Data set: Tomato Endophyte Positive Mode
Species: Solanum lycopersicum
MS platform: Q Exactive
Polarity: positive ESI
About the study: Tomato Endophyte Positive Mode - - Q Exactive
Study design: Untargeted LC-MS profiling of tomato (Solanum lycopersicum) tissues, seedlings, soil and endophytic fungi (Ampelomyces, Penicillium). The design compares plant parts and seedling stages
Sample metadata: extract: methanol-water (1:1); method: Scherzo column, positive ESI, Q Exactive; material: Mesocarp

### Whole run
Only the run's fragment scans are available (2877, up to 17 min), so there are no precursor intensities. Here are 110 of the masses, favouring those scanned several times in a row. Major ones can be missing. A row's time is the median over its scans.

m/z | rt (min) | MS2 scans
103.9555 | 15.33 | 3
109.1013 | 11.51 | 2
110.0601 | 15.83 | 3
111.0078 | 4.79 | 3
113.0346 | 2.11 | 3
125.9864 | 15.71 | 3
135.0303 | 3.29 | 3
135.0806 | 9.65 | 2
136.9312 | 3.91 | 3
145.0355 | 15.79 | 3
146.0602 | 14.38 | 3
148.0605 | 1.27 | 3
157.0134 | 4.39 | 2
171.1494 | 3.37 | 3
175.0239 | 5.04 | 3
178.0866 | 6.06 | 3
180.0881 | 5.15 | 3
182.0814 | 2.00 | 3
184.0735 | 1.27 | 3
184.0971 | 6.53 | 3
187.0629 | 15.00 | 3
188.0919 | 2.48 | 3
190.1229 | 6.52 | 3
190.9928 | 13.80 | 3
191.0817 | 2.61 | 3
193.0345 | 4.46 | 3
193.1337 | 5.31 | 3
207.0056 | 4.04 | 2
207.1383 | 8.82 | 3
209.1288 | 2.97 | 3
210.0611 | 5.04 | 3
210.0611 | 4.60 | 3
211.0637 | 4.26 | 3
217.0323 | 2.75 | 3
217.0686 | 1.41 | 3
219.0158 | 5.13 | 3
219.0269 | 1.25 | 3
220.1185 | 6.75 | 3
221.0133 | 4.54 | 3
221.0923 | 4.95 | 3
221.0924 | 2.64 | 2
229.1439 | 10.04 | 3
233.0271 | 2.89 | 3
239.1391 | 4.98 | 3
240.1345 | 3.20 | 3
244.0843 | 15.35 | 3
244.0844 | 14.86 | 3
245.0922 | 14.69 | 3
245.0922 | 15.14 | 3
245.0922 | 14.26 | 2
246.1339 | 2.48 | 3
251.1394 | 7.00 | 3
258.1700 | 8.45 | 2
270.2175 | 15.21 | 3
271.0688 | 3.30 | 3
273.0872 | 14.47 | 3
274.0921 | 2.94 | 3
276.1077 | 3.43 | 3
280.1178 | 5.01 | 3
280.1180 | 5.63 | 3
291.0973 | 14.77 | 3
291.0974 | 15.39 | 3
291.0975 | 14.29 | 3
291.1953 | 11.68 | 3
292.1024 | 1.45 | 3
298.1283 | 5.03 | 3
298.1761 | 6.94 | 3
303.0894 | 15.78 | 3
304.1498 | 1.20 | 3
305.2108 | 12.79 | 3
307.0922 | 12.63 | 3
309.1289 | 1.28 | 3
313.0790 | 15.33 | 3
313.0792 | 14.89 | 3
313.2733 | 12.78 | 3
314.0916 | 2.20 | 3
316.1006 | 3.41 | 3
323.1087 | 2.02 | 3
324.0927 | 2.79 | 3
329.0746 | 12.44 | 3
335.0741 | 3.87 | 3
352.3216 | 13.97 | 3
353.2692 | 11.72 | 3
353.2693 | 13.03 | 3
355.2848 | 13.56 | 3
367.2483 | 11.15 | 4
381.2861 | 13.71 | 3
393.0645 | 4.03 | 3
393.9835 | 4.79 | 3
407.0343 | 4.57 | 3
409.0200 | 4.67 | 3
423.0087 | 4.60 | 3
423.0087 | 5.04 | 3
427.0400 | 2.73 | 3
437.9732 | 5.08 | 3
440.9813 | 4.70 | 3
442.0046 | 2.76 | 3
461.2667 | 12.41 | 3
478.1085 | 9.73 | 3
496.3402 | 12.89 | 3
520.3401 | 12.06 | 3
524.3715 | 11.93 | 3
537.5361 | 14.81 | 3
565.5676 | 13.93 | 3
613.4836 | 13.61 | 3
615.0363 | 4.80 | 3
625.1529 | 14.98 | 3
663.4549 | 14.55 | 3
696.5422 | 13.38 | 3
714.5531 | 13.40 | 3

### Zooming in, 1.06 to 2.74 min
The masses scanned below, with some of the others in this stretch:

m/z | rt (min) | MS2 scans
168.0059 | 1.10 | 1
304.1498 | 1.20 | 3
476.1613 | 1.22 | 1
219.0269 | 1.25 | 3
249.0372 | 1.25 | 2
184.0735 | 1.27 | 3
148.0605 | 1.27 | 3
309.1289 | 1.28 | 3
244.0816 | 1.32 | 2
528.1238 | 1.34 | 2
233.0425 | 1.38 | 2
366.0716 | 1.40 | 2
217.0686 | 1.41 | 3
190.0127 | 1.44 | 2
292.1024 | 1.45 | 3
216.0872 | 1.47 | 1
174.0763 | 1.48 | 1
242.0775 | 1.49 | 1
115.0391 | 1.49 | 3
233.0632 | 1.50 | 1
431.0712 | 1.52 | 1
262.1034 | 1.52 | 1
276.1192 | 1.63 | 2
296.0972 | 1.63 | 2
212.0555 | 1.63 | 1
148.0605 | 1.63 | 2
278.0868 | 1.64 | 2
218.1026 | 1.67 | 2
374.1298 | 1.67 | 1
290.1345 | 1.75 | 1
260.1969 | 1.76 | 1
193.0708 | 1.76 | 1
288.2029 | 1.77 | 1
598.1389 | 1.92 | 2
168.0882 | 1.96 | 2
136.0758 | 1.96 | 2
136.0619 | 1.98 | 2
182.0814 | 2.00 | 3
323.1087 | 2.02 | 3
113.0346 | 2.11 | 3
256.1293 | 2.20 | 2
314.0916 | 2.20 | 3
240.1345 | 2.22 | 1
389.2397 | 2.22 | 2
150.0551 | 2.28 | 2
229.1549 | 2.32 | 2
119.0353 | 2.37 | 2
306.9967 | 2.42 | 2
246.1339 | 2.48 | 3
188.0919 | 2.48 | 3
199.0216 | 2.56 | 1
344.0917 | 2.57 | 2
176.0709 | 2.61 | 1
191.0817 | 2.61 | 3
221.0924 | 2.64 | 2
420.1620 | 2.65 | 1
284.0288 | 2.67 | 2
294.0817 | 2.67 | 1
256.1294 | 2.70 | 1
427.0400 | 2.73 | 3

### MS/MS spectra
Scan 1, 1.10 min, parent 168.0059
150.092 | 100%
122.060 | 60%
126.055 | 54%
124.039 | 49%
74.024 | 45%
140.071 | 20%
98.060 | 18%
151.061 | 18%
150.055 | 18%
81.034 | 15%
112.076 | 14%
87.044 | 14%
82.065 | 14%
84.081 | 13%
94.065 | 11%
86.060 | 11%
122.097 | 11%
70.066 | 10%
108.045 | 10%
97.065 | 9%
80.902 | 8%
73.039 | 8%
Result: Ion formula probably C5H7KNO3+. This ion alone may not settle the call.

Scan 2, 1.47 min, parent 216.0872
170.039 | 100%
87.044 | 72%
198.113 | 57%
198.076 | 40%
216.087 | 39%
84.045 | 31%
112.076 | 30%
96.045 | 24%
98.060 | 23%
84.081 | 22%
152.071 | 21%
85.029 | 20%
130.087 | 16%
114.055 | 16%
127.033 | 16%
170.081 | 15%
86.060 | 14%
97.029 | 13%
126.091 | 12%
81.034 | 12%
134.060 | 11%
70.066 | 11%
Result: Composition C9H14NO5+; not identified further. (p = 0.99).
Assigned peaks: 216.087: precursor; 198.076: C9H12NO4+ (H2O lost); 170.081: C8H12NO3+ (CH2O2 lost); 152.071: C8H10NO2+ (CH2O2 + H2O lost); 134.060: C8H8NO+; 130.087: C6H12NO2+ (C3H2O3 lost); 126.091: C7H12NO+ (C2H2O4 lost); 114.055: C5H8NO2+; 112.076: C6H10NO+; 98.060: C5H8NO+; 97.029: C5H5O2+; 96.045: C5H6NO+; 87.044: C4H7O2+; 86.060: C4H8NO+; 85.029: C4H5O2+; 84.081: C5H10N+; 84.045: C4H6NO+; 81.034: C5H5O+; 70.066: C4H8N+

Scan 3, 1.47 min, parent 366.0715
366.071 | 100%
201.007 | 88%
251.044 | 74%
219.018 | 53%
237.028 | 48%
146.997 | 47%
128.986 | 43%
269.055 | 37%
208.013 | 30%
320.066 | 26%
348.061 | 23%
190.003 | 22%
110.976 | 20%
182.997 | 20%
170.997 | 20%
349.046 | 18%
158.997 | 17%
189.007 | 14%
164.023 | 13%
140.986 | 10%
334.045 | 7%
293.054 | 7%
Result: Reads as metal adduct ion. (p = 0.77)

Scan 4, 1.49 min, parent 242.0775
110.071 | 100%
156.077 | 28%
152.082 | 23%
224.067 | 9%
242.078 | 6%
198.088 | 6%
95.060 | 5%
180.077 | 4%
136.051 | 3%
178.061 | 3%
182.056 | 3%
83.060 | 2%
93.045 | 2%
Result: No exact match. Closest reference: N-Acetylhistidine, CC(=O)NC(Cc1cnc[nH]1)C(=O)O ([M+H]+ 198.0873), shifted by +43.9898 (+CO2). Formula C9H11N3O5, [M+H]+. Likely change: a carboxyl group added. The link is tentative.
Assigned peaks: 242.078: precursor; 224.067: C9H10N3O4+ (H2O lost); 198.088: C8H12N3O3+ (CO2 lost); 180.077: C8H10N3O2+ (CH2O3 lost); 178.061: C8H8N3O2+ (CH2O2 + H2O lost); 156.077: C6H10N3O2+ (C3H2O3 lost); 152.082: C7H10N3O+ (C2H2O4 lost); 110.071: C5H8N3+; 95.060: C5H7N2+; 93.045: C5H5N2+; 83.060: C4H7N2+

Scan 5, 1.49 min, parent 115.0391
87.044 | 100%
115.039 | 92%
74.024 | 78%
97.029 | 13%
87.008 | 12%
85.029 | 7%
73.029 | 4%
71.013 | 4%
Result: Ion C5H7O3+, likely [M+H]+ of C5H6O3; structure open. (p = 0.86).
Assigned peaks: 115.039: precursor; 97.029: C5H5O2+ (H2O lost); 87.044: C4H7O2+ (CO lost); 87.008: C3H3O3+ (C2H4 lost); 85.029: C4H5O2+ (CH2O lost); 73.029: C3H5O2+ (C2H2O lost); 71.013: C3H3O2+ (C2H4O lost)
Structure candidates for C5H6O3 [M+H]+, most likely first: 2,3-dihydro-1,4-dioxepin-5-one, O=C1C=COCCO1, p=0.13; 2H-pyran-4,5-diol, OC1=CCOC=C1O, p=0.03; something else, p=0.84

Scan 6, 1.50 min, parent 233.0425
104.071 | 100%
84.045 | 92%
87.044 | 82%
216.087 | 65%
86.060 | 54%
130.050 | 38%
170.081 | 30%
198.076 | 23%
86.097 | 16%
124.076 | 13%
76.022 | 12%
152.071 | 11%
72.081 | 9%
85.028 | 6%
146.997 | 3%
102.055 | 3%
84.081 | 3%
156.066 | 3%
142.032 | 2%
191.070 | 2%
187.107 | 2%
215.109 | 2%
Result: Fragments with one fitting formula: 130.050 C5H8NO3+, 104.071 C4H10NO2+, 87.044 C4H7O2+, 86.060 C4H8NO+, 85.028 C4H5O2+, 84.045 C4H6NO+, 72.081 C4H10N+. Possible markers: 84.045 (glutamate or glutamine fragment).

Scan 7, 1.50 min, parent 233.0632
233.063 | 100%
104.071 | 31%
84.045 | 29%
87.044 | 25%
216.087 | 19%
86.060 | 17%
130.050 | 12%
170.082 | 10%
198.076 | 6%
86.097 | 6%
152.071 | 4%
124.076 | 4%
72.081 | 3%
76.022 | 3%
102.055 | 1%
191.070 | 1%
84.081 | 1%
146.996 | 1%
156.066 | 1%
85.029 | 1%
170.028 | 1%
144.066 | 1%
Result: Fragments with one fitting formula: 130.050 C5H8NO3+, 87.044 C4H7O2+, 86.060 C4H8NO+, 84.045 C4H6NO+. Possible markers: 84.045 (glutamate or glutamine fragment).

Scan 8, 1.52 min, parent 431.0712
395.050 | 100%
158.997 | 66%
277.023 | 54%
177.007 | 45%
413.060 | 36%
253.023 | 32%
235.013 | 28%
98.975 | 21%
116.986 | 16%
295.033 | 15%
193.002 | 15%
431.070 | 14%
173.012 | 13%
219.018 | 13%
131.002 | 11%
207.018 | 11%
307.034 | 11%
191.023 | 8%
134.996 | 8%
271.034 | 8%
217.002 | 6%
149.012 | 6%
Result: Precursor loses H2O to 413.060, 2 H2O to 395.050.

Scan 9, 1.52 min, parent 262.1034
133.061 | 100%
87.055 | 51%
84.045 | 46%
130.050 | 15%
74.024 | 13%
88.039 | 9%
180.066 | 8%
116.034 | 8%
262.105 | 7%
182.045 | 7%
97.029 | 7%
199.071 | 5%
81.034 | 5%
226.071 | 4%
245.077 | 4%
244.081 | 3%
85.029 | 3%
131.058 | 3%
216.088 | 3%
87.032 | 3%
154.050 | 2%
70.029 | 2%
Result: [M+H]+ of C9H15N3O6; best candidate, uncertain: gamma-Glutamylasparagine, NC(=O)CC(NC(=O)CCC(N)C(=O)O)C(=O)O. (p = 0.61). Likely class: Carboxylic acids and derivatives.
Assigned peaks: 262.105: precursor; 245.077: C9H13N2O6+ (NH3 lost); 199.071: C8H11N2O4+ (CH5NO2 lost); 182.045: C8H8NO4+; 133.061: C4H9N2O3+; 130.050: C5H8NO3+; 116.034: C4H6NO3+; 97.029: C5H5O2+; 88.039: C3H6NO2+; 87.055: C3H7N2O+; 84.045: C4H6NO+; 81.034: C5H5O+; 74.024: C2H4NO2+
Structure candidates for C9H15N3O6 [M+H]+, most likely first: gamma-Glutamylasparagine, NC(=O)CC(NC(=O)CCC(N)C(=O)O)C(=O)O, p=0.61; glu-asn, NC(=O)CC(NC(=O)C(N)CCC(=O)O)C(=O)O, p=0.04; something else, p=0.35

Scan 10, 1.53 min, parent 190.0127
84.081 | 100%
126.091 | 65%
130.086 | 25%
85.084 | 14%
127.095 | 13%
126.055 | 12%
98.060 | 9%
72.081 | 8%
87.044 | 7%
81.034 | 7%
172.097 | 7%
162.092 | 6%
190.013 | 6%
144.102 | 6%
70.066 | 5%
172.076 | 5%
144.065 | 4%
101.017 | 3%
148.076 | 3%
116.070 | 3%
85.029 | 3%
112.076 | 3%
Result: Ion formula probably C5H5KN5O+. This ion alone may not settle the call. Much of the strong signal is not assigned to this ion.

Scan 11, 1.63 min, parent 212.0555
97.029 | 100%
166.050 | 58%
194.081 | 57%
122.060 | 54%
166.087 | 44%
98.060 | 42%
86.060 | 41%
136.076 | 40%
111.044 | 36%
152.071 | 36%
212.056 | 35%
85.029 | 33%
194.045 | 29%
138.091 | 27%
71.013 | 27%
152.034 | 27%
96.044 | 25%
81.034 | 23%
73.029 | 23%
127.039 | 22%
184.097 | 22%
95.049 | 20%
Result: Composition C9H10NO5+; not identified further. (p = 1.00).
Assigned peaks: 212.056: precursor; 194.045: C9H8NO4+ (H2O lost); 166.050: C8H8NO3+ (CH2O2 lost); 152.034: C7H6NO3+ (C2H4O2 lost); 127.039: C6H7O3+ (C3H3NO2 lost); 122.060: C7H8NO+ (C2H2O4 lost); 111.044: C6H7O2+; 98.060: C5H8NO+; 97.029: C5H5O2+; 96.044: C5H6NO+; 95.049: C6H7O+; 85.029: C4H5O2+; 81.034: C5H5O+; 73.029: C3H5O2+; 71.013: C3H3O2+

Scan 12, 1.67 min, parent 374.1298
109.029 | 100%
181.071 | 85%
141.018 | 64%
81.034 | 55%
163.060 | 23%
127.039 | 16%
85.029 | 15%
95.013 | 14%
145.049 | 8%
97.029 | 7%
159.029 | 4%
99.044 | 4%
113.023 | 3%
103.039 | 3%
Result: Ion C12H24NO12+, likely [M+NH4]+ of C12H20O12; structure open. (p = 0.99).
Assigned peaks: 181.071: C6H13O6+; 163.060: C6H11O5+; 159.029: C6H7O5+; 145.049: C6H9O4+; 141.018: C6H5O4+; 127.039: C6H7O3+; 109.029: C6H5O2+; 97.029: C5H5O2+; 95.013: C5H3O2+; 85.029: C4H5O2+; 81.034: C5H5O+

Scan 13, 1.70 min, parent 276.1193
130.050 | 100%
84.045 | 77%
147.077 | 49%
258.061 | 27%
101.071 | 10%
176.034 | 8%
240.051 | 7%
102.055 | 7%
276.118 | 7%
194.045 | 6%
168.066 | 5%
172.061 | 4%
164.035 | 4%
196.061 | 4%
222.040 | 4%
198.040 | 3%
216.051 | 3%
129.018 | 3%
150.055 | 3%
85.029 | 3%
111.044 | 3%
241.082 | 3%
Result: Composition C10H18N3O6+; not identified further. (p = 1.00).
Assigned peaks: 276.118: precursor; 194.045: C9H8NO4+; 176.034: C9H6NO3+; 172.061: C7H10NO4+; 168.066: C8H10NO3+; 147.077: C5H11N2O3+; 130.050: C5H8NO3+; 102.055: C4H8NO2+; 101.071: C4H9N2O+; 84.045: C4H6NO+

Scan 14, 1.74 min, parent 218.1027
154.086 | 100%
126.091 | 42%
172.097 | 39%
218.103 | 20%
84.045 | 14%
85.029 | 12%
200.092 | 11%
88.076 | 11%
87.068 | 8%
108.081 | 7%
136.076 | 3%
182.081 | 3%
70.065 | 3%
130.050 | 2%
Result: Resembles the [M+H]+ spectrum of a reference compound (CC(NC(CCC(=O)O)C(=O)O)C(=O)O, m/z 220.0816); the precursor differs by +CH2 -O. That gives C9H15NO5 ([M+H]+). The formula is firmer than the structure.
Assigned peaks: 218.103: precursor; 200.092: C9H14NO4+ (H2O lost); 182.081: C9H12NO3+ (2 H2O lost); 172.097: C8H14NO3+ (CH2O2 lost); 154.086: C8H12NO2+ (CH2O2 + H2O lost); 126.091: C7H12NO+ (C2H4O4 lost); 108.081: C7H10N+; 88.076: C4H10NO+; 85.029: C4H5O2+; 84.045: C4H6NO+

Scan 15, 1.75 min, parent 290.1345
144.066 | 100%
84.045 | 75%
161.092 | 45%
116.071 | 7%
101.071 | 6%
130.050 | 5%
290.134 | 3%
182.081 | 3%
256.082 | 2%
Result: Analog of Glu-Gln (NC(=O)CCC(NC(=O)C(N)CCC(=O)O)C(=O)O); mass difference +14.0157, +CH2. That gives C11H19N3O6 ([M+H]+). Probably one more CH2 (methylated form or homolog); the site is not known.
Assigned peaks: 290.134: precursor; 182.081: C9H12NO3+; 161.092: C6H13N2O3+; 144.066: C6H10NO3+; 130.050: C5H8NO3+; 116.071: C5H10NO2+; 101.071: C4H9N2O+; 84.045: C4H6NO+

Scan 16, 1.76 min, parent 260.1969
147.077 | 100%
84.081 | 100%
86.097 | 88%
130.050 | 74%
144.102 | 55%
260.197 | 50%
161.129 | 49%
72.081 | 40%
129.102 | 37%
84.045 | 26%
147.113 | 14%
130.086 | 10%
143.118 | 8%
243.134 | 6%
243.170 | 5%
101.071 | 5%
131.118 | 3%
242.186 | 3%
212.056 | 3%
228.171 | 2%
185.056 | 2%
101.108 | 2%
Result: Ion C12H26N3O3+, likely [M+H]+ of C12H25N3O3; structure open. (p = 0.97). Likely class: Carboxylic acids and derivatives.
Assigned peaks: 260.197: precursor; 243.170: C12H23N2O3+ (NH3 lost); 161.129: C7H17N2O2+ (C5H9NO lost); 147.113: C6H15N2O2+; 147.077: C5H11N2O3+; 144.102: C7H14NO2+; 143.118: C7H15N2O+; 130.086: C6H12NO2+; 130.050: C5H8NO3+; 129.102: C6H13N2O+; 101.071: C4H9N2O+; 86.097: C5H12N+; 84.081: C5H10N+; 84.045: C4H6NO+; 72.081: C4H10N+

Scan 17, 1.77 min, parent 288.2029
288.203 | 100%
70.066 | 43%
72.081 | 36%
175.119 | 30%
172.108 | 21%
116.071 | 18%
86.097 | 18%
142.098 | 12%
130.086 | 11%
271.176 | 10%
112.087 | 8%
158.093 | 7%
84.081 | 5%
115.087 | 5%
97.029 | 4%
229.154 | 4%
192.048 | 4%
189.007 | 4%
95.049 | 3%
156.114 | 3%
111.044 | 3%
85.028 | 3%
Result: Ion C12H26N5O3+, likely [M+H]+ of C12H25N5O3; structure open. (p = 0.95). Likely class: Carboxylic acids and derivatives.
Assigned peaks: 288.203: precursor; 271.176: C12H23N4O3+ (NH3 lost); 229.154: C11H21N2O3+ (CH5N3 lost); 175.119: C6H15N4O2+; 172.108: C7H14N3O2+; 158.093: C6H12N3O2+; 156.114: C7H14N3O+; 142.098: C6H12N3O+; 130.086: C6H12NO2+; 116.071: C5H10NO2+; 115.087: C5H11N2O+; 112.087: C5H10N3+; 111.044: C6H7O2+; 97.029: C5H5O2+; 95.049: C6H7O+; 86.097: C5H12N+; 85.028: C4H5O2+; 84.081: C5H10N+; 72.081: C4H10N+; 70.066: C4H8N+

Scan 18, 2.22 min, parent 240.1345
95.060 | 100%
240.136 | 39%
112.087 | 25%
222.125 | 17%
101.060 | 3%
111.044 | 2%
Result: Ion C11H18N3O3+, likely [M+H]+ of C11H17N3O3; structure open. (p = 0.99).
Assigned peaks: 240.136: precursor; 222.125: C11H16N3O2+ (H2O lost); 112.087: C5H10N3+; 95.060: C5H7N2+

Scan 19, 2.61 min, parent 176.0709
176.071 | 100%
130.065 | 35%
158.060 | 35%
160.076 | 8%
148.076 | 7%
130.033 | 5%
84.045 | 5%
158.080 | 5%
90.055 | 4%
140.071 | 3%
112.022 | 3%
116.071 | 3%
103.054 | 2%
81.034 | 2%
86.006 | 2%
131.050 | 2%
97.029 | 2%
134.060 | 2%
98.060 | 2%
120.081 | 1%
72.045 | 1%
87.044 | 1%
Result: Composition C10H10NO2+; not identified further. (p = 1.00).
Assigned peaks: 176.071: precursor; 158.060: C10H8NO+ (H2O lost); 148.076: C9H10NO+ (CO lost); 134.060: C8H8NO+ (C2H2O lost); 131.050: C9H7O+ (CH3NO lost); 130.065: C9H8N+ (CH2O2 lost); 120.081: C8H10N+ (C2O2 lost); 103.054: C8H7+ (C2H3NO2 lost); 97.029: C5H5O2+ (C5H5N lost); 84.045: C4H6NO+ (C6H4O lost); 81.034: C5H5O+ (C5H5NO lost); 72.045: C3H6NO+

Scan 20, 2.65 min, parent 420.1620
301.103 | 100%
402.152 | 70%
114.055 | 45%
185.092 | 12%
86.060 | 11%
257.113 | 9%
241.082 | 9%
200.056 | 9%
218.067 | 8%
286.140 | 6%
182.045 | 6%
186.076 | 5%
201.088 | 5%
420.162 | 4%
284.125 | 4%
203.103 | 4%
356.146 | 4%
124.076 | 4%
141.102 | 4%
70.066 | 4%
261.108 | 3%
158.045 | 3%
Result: Ion C16H26N3O10+, likely [M+H]+ of C16H25N3O10; structure open. (p = 0.95).
Assigned peaks: 420.162: precursor; 402.152: C16H24N3O9+ (H2O lost); 301.103: C12H17N2O7+; 286.140: C12H20N3O5+; 284.125: C12H18N3O5+; 257.113: C11H17N2O5+; 241.082: C10H13N2O5+; 218.067: C8H12NO6+; 203.103: C8H15N2O4+; 201.088: C8H13N2O4+; 200.056: C8H10NO5+; 186.076: C8H12NO4+; 185.092: C8H13N2O3+; 182.045: C8H8NO4+; 114.055: C5H8NO2+; 86.060: C4H8NO+

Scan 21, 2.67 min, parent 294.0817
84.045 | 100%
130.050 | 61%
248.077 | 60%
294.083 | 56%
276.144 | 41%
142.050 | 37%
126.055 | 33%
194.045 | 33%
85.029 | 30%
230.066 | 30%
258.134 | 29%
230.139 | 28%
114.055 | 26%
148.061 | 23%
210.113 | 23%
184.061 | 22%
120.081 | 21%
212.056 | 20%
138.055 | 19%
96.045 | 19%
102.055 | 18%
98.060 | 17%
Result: C10H16NO9+ fits the precursor's mass; [M+H]+ of C10H15NO9. Structure not assigned.
Assigned peaks: 294.083: precursor; 248.077: C9H14NO7+ (CH2O2 lost); 230.066: C9H12NO6+ (CH2O2 + H2O lost); 212.056: C9H10NO5+; 194.045: C9H8NO4+; 184.061: C8H10NO4+; 148.061: C5H10NO4+; 142.050: C6H8NO3+; 138.055: C7H8NO2+; 130.050: C5H8NO3+; 126.055: C6H8NO2+; 120.081: C8H10N+; 114.055: C5H8NO2+; 102.055: C4H8NO2+; 98.060: C5H8NO+; 96.045: C5H6NO+; 85.029: C4H5O2+; 84.045: C4H6NO+

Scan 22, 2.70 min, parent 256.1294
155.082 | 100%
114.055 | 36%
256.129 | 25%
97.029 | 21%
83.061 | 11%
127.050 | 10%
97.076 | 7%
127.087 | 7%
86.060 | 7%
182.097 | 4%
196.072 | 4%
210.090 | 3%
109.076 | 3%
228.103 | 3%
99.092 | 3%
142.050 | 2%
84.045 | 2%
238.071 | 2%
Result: Ion formula probably C11H18N3O4+. (p = 0.59).
Assigned peaks: 256.129: precursor; 155.082: C7H11N2O2+; 127.087: C6H11N2O+; 127.050: C5H7N2O2+; 114.055: C5H8NO2+; 97.076: C5H9N2+; 97.029: C5H5O2+; 86.060: C4H8NO+; 83.061: C4H7N2+

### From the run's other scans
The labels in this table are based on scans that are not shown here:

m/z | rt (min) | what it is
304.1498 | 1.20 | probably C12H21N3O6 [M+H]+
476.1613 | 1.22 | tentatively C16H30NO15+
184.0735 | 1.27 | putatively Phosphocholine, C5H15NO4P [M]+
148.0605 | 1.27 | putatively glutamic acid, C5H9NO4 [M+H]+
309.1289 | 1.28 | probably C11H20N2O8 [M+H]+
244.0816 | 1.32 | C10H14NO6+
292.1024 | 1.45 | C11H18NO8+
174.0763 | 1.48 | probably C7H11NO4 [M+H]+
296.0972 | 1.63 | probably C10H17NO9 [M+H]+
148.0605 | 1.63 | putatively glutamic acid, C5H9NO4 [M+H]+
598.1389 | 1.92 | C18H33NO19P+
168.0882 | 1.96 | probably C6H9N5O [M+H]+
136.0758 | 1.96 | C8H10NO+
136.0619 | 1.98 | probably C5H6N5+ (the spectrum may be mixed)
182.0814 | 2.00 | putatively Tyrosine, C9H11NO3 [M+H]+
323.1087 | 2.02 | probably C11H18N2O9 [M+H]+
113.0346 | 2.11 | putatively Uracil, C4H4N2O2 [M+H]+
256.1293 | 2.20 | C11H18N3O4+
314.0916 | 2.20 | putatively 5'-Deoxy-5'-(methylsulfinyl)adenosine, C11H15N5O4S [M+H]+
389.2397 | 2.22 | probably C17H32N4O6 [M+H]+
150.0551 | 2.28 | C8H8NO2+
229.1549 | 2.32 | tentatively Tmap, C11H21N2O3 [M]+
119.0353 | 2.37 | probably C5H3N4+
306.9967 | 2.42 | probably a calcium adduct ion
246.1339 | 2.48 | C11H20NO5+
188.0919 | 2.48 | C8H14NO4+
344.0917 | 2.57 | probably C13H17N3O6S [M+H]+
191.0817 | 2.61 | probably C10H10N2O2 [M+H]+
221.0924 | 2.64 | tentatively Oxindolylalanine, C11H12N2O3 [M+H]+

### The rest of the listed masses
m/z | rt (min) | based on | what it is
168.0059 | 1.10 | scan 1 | tentatively C5H7KNO3+
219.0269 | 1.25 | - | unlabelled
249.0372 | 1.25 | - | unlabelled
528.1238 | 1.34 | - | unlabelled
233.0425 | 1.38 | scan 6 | unlabelled
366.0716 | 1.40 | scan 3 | probably a metal adduct ion
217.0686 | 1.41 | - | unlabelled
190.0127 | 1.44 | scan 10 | tentatively C5H5KN5O+ (the spectrum may be mixed)
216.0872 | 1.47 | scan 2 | C9H14NO5+
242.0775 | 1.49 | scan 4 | probably C9H11N3O5 [M+H]+
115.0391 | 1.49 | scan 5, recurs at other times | probably C5H6O3 [M+H]+ (perhaps background, or a peak's tail)
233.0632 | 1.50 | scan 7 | unlabelled
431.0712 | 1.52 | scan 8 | unlabelled
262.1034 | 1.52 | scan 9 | tentatively gamma-Glutamylasparagine, C9H15N3O6 [M+H]+
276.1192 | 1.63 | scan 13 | C10H18N3O6+
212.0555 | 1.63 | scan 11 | C9H10NO5+
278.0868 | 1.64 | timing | probably [M+H-H2O]+ of the molecule that gives 296.0972 (C10H17NO9)
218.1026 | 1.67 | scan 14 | probably C9H15NO5 [M+H]+
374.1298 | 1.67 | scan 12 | probably C12H20O12 [M+NH4]+
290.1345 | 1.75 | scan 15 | probably C11H19N3O6 [M+H]+
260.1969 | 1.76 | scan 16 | probably C12H25N3O3 [M+H]+
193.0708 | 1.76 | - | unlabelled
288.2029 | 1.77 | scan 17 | probably C12H25N5O3 [M+H]+
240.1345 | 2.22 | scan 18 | probably C11H17N3O3 [M+H]+
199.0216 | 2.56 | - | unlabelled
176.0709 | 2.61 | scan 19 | C10H10NO2+
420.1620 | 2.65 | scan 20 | probably C16H25N3O10 [M+H]+
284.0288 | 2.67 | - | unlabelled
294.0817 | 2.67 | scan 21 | probably C10H15NO9 [M+H]+
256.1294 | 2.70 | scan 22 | tentatively C11H18N3O4+
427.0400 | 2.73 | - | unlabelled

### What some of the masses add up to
- At 1.63 min, 2 masses probably come from one molecule, C10H17NO9: 296.0972 [M+H]+ and 278.0868 [M+H-H2O]+.